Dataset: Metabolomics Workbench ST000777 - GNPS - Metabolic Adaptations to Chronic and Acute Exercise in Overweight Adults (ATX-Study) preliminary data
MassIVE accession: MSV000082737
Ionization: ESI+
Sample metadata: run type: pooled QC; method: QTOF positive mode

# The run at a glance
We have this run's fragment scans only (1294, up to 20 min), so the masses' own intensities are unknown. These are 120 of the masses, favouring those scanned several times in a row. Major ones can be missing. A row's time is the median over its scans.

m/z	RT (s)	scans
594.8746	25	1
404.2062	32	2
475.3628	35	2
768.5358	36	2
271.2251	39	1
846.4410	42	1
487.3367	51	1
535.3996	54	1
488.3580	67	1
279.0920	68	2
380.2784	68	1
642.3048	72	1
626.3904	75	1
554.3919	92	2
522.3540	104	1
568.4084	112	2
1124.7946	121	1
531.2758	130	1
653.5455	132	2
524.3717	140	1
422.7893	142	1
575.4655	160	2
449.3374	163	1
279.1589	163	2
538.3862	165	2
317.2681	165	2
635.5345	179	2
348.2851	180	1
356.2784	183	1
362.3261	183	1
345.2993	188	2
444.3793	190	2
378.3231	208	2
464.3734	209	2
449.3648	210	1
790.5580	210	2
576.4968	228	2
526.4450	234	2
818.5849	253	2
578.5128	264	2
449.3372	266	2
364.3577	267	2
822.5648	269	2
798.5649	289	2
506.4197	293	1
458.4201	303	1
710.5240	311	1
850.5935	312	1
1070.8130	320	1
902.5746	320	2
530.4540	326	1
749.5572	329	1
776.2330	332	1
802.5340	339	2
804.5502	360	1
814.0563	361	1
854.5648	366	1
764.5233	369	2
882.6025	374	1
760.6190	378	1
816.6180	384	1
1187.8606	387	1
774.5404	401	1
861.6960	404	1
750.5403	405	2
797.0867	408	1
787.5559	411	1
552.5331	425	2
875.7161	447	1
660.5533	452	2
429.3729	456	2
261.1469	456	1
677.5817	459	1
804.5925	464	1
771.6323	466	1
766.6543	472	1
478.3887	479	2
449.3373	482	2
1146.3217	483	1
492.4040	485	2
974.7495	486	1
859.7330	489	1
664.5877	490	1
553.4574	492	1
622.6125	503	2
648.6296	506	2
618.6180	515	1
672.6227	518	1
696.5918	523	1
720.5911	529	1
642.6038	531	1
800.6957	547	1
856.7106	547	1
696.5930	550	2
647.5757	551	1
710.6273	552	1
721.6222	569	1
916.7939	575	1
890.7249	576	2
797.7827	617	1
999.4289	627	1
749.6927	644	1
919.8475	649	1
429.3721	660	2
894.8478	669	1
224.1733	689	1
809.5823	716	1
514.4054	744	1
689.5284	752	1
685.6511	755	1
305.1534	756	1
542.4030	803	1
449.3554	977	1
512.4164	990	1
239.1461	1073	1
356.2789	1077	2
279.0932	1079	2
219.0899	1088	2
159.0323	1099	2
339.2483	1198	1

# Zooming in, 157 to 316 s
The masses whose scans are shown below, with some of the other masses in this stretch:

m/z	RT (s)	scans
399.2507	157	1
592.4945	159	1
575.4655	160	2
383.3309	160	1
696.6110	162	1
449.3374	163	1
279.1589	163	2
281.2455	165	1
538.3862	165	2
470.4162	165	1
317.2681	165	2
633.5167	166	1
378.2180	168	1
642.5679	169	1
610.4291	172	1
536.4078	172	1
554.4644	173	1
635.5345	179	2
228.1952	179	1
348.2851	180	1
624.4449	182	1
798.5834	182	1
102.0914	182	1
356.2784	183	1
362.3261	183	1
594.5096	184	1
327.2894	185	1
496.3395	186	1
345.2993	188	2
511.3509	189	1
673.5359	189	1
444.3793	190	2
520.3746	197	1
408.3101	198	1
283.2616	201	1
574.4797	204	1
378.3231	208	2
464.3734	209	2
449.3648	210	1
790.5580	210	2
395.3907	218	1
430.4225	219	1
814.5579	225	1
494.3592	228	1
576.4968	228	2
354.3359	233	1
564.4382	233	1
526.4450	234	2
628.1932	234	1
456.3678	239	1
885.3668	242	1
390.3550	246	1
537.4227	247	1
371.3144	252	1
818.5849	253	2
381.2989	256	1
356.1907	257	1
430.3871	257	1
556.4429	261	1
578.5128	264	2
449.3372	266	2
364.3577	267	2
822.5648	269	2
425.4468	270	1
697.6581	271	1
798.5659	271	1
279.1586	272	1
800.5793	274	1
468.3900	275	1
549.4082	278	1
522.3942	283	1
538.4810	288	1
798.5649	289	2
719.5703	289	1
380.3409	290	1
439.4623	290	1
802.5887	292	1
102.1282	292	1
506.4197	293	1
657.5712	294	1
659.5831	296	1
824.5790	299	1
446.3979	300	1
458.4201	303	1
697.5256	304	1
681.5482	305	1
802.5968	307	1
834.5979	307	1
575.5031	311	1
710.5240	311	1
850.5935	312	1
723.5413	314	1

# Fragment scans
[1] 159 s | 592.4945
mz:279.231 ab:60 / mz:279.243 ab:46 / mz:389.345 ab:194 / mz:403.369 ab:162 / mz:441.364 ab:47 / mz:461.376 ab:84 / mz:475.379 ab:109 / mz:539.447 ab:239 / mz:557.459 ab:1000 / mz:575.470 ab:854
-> Precursor loses NH3 to 575.470, H2O + NH3 to 557.459. Ion C36H66NO5+, likely [M+NH4]+ of C36H62O5; structure open. A better scan would help confirm this. Estimated probability 0.78.

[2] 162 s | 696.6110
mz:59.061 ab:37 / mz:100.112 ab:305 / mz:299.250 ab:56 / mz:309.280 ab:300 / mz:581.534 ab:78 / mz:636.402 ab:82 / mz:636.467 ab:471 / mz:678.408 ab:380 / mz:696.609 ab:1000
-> Fragments with one fitting formula: 100.112 C6H14N+, 59.061 C2H7N2+. No confident formula. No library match.

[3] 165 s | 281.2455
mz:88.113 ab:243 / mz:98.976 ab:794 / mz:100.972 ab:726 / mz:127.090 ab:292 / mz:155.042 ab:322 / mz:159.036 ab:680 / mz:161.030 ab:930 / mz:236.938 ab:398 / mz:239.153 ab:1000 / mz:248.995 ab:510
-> Best ion formula, uncertain: C18H33O2+. This spectrum alone may not be enough to confirm it. Some main peaks are unassigned, so the spectrum may be mixed.

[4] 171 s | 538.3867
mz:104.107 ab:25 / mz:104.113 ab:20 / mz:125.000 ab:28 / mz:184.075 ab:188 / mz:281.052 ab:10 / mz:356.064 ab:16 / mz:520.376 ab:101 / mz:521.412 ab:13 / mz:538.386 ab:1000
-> Fragment formulas: 520.376 C27H55NO6P+, 184.075 C12H10NO+, 125.000 C2H6O4P+, 104.107 C5H14NO+. [M+H]+ of LPC 19:0, C27H56NO7P (rule-based lipid annotation).

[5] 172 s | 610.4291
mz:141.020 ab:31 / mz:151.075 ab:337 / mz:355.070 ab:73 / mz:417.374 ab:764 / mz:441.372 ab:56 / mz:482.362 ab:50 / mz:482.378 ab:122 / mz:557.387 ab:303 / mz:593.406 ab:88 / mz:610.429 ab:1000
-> Ion C34H60NO8+, likely [M+NH4]+ of C34H56O8; structure open. Estimated probability 0.98. Class: Prenol lipids.
Candidates for C34H56O8 [M+NH4]+, with the chance of each:
Cc1c(OC2OC(C(=O)O)C(O)C(O)C2O)cc2c(c1C)OC(C)(CCCC(C)CCCC(C)CCCC(C)C)CC2 (in silico), p=19%
not listed, p=81%

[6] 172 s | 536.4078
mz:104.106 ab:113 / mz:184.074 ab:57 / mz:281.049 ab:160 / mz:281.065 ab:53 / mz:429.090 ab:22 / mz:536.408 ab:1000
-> Assigned product ions: 184.074 C5H15NO4P+, 104.106 C5H14NO+. Ion C28H59NO6P+, likely [M+H]+ of C28H58NO6P; structure open.

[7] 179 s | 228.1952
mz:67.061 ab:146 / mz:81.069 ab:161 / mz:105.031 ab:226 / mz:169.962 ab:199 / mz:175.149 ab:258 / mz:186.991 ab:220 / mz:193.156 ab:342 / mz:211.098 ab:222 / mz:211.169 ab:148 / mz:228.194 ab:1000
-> Precursor loses NH3 to 211.169. Best ion formula, uncertain: C13H26NO2+.

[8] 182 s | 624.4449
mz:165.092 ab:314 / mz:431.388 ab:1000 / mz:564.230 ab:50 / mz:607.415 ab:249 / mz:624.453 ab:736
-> Ranked ion formulas (unconfirmed): C33H63NNaO8+ 0.25. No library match.

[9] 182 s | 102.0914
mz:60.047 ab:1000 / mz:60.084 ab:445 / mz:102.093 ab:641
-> Best ion formula, uncertain: C5H12NO+.

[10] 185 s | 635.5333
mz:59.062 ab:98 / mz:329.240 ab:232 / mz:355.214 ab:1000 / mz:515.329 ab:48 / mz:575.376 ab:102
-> Best ion formula, uncertain: C38H71N2O5+. This ion alone may not settle the call.

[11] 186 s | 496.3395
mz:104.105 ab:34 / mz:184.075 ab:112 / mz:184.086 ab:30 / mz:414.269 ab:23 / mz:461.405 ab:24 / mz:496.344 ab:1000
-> The ion is C24H51NO7P+. Estimated probability 1.00.

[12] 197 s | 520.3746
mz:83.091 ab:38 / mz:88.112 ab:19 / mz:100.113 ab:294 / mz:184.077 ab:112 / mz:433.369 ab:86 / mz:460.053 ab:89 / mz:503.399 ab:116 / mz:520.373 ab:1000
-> Best ion formula, uncertain: C27H55NO6P+. Estimated probability 0.67.

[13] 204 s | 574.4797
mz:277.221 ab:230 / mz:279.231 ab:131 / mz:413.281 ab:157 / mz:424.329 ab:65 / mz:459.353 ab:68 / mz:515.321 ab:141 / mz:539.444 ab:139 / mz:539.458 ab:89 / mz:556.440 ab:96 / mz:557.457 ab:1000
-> Precursor loses H2O + NH3 to 539.444. The ion is C36H64NO4+. A better scan would help confirm this. Estimated probability 0.97.

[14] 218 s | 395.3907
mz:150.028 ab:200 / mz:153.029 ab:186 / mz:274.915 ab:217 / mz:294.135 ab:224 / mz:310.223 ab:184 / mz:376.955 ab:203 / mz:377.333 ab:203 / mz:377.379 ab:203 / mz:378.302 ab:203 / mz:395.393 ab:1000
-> Precursor loses H2O to 377.379. Fragments with one fitting formula: 153.029 C6H5N2O3+. No confident formula. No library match.

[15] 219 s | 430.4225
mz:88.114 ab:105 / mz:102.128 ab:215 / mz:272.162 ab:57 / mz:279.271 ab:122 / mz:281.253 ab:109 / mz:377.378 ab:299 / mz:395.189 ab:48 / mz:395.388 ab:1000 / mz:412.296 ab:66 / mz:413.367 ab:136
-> Fragments with one fitting formula: 102.128 C6H16N+. Ranked ion formulas (unconfirmed): C26H56NO3+ 0.21. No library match.

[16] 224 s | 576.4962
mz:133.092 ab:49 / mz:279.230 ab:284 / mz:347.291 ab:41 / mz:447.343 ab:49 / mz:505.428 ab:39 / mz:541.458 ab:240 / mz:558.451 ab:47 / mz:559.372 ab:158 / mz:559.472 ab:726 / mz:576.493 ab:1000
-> Precursor loses NH3 to 559.472, H2O + NH3 to 541.458. Ranked ion formulas (unconfirmed): C34H67NNaO4+ 0.09. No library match.

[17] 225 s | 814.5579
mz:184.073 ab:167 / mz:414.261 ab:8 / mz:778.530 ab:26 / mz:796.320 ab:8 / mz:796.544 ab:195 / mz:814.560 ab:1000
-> Best ion formula, uncertain: C44H81NO10P+. Estimated probability 0.83. Class: Glycerophospholipids.

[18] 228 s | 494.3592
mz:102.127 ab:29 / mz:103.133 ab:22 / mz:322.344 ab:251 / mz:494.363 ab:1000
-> The ion is C25H53NO6P+. A better scan would help confirm this.

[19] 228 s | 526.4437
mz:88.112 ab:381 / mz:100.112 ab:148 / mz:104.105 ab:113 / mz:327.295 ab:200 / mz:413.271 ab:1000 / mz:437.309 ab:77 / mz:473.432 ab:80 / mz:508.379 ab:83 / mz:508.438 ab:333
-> Fragments with one fitting formula: 100.112 C6H14N+, 88.112 C5H14N+. No confident formula. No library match.

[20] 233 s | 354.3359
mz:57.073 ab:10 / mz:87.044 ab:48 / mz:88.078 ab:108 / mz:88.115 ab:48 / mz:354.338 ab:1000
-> Best ion formula, uncertain: C22H44NO2+.

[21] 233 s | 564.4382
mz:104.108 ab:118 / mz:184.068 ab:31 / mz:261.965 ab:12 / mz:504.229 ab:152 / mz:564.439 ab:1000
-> The ion is C30H63NO6P+.

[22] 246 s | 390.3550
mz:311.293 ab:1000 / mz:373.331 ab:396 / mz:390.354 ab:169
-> Assigned ions: 373.331 C22H45O4+, 311.293 C20H39O2+. Ion C22H48NO4+, likely [M+NH4]+ of C22H44O4; structure open. Estimated probability 0.99. Class: Fatty Acyls.
Candidates for C22H44O4 [M+NH4]+, with the chance of each:
2-(2-hydroxyethoxy)ethyl octadecanoate, CCCCCCCCCCCCCCCCCC(=O)OCCOCCO, p=49%
2-(2-hydroxyethoxy)ethyl 16-methylheptadecanoate, CC(C)CCCCCCCCCCCCCCC(=O)OCCOCCO, p=4%
not listed, p=47%

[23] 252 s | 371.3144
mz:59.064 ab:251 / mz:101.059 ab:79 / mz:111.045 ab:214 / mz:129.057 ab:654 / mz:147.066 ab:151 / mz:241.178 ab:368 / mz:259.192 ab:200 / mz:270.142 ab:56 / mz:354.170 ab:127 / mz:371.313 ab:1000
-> No confident formula. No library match.

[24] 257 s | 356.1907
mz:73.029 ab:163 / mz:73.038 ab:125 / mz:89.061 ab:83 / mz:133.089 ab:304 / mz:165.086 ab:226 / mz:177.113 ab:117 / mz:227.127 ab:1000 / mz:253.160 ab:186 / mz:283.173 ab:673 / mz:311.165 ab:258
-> Fragments with one fitting formula: 89.061 C4H9O2+, 73.029 C3H5O2+. No confident formula. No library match.

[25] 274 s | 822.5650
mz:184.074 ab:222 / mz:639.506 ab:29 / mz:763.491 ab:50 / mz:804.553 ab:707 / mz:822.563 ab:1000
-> Precursor loses H2O to 804.553. Likely the lipid PC 38:6;O (C46H80NO9P, [M+H]+). Estimated probability 0.83.

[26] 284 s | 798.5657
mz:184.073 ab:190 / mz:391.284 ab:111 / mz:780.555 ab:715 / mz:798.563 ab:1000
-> Ion C44H81NO9P+, likely [M+H]+ of C44H80NO9P; structure open. Estimated probability 0.91.

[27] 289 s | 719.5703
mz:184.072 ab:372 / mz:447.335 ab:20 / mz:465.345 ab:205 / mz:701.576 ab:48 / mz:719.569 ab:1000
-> Ion C39H80N2O7P+, likely [M+H]+ of C39H79N2O7P; structure open. Estimated probability 0.90.

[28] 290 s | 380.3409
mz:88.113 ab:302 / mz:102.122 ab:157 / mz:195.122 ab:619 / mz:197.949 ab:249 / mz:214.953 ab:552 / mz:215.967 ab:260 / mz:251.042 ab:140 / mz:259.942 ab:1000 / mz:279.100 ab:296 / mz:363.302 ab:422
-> Fragments with one fitting formula: 88.113 C5H14N+. No confident formula. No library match.

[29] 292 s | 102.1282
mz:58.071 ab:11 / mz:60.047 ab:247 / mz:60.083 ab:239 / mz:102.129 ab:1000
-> Best ion formula, uncertain: C6H16N+.

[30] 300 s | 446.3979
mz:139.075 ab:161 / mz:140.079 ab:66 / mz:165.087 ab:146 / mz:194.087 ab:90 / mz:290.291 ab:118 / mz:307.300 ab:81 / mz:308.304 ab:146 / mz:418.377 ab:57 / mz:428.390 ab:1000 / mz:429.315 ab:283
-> Ranked ion formulas (unconfirmed): C29H52NO2+ 0.94. The first would be C29H51NO2 as [M+H]+. Assuming C29H52NO2+: fragments: 428.390 C29H50NO+, 307.300 C21H39O+, 139.075 C8H11O2+. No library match.

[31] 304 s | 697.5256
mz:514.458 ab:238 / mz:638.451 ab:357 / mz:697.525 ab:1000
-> [M+Na]+ of SM 32:1;O2, C37H75N2O6P. Estimated probability 0.97.

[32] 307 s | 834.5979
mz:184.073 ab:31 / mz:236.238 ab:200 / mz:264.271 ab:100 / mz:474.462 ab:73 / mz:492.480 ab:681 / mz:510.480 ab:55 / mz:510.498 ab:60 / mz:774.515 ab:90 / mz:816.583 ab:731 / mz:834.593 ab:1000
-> Tentatively the lipid Hex2Cer 32:1;O2 (C44H83NO13, [M+H]+). Estimated probability 0.57.

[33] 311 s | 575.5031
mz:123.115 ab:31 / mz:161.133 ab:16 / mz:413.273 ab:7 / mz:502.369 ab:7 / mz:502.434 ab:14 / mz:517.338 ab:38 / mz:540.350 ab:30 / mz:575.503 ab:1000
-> Best ion formula, uncertain: C37H67O4+.

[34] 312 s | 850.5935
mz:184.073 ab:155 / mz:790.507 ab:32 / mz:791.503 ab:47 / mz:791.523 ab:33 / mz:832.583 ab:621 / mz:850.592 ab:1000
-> Precursor loses H2O to 832.583. Peaks explained: 832.583 C48H83NO8P+, 184.073 C5H15NO4P+. Likely the lipid PC 40:6;O (C48H84NO9P, [M+H]+). Estimated probability 0.84.

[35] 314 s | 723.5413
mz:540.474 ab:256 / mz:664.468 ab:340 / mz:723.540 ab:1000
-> Precursor loses C3H9N to 664.468. Tentatively the lipid SM 34:2;O2 (C39H77N2O6P, [M+Na]+). Estimated probability 0.55.

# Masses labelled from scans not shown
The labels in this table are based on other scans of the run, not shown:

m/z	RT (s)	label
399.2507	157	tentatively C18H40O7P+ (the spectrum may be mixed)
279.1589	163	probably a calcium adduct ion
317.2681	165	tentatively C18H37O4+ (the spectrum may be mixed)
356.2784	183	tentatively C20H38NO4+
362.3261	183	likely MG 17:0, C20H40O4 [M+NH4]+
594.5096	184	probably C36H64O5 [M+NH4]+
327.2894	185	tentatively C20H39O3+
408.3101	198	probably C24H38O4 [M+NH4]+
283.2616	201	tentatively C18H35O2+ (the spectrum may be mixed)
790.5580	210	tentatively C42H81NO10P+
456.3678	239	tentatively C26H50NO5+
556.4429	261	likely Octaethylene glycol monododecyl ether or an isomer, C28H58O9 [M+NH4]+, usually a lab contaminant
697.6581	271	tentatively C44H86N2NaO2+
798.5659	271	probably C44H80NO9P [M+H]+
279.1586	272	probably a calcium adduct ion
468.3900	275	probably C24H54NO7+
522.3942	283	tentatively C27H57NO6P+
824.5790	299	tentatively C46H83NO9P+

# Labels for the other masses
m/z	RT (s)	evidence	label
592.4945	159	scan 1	probably C36H62O5 [M+NH4]+
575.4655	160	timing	probably [M+H]+ of the molecule that gives 592.4945 (C36H62O5)
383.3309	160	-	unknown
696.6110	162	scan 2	unknown
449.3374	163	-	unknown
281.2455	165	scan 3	tentatively C18H33O2+ (the spectrum may be mixed)
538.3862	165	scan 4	LPC 19:0, C27H56NO7P [M+H]+
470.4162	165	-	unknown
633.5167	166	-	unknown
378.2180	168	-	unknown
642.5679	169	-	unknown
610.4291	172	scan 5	probably C34H56O8 [M+NH4]+
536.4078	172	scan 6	probably C28H58NO6P [M+H]+
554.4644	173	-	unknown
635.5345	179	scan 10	tentatively C38H71N2O5+
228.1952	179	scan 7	tentatively C13H26NO2+
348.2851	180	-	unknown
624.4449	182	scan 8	unknown
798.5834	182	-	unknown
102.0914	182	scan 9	tentatively C5H12NO+
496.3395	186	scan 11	C24H51NO7P+
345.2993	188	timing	probably [M+H]+ of the molecule that gives 362.3261 (likely MG 17:0)
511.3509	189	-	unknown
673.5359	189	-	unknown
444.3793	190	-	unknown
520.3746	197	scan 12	tentatively C27H55NO6P+
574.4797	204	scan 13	probably C36H64NO4+
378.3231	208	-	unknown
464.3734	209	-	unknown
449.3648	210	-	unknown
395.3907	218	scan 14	unknown
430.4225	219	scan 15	unknown
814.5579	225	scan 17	tentatively C44H81NO10P+
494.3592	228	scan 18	probably C25H53NO6P+
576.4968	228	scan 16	unknown
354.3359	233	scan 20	tentatively C22H44NO2+
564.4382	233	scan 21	probably C30H63NO6P+
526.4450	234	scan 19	unknown
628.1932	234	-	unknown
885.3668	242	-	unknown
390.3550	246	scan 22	probably C22H44O4 [M+NH4]+
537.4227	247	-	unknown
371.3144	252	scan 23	unknown
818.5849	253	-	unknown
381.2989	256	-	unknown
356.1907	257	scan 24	unknown
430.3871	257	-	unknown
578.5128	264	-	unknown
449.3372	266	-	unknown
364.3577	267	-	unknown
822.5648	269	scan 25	likely PC 38:6;O, C46H80NO9P [M+H]+
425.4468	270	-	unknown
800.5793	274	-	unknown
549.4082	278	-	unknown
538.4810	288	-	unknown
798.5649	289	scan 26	probably C44H80NO9P [M+H]+
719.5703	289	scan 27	probably C39H79N2O7P [M+H]+
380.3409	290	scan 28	unknown
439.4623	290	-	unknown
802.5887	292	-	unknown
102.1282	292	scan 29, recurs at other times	tentatively C6H16N+ (perhaps background, or a peak's tail)
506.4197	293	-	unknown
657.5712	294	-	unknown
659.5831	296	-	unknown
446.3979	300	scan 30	unknown
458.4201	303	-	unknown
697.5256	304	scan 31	SM 32:1;O2, C37H75N2O6P [M+Na]+
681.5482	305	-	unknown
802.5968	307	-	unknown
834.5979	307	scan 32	tentatively Hex2Cer 32:1;O2, C44H83NO13 [M+H]+
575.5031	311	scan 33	tentatively C37H67O4+
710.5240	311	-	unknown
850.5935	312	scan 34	likely PC 40:6;O, C48H84NO9P [M+H]+
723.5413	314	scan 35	tentatively SM 34:2;O2, C39H77N2O6P [M+Na]+

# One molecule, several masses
- At 159 s, 2 masses probably come from one molecule, C36H62O5: 592.4945 [M+NH4]+ and 575.4655 [M+H]+.
- At 183 s, 2 masses probably come from one molecule, likely MG 17:0 (C20H40O4): 362.3261 [M+NH4]+ and 345.2993 [M+H]+.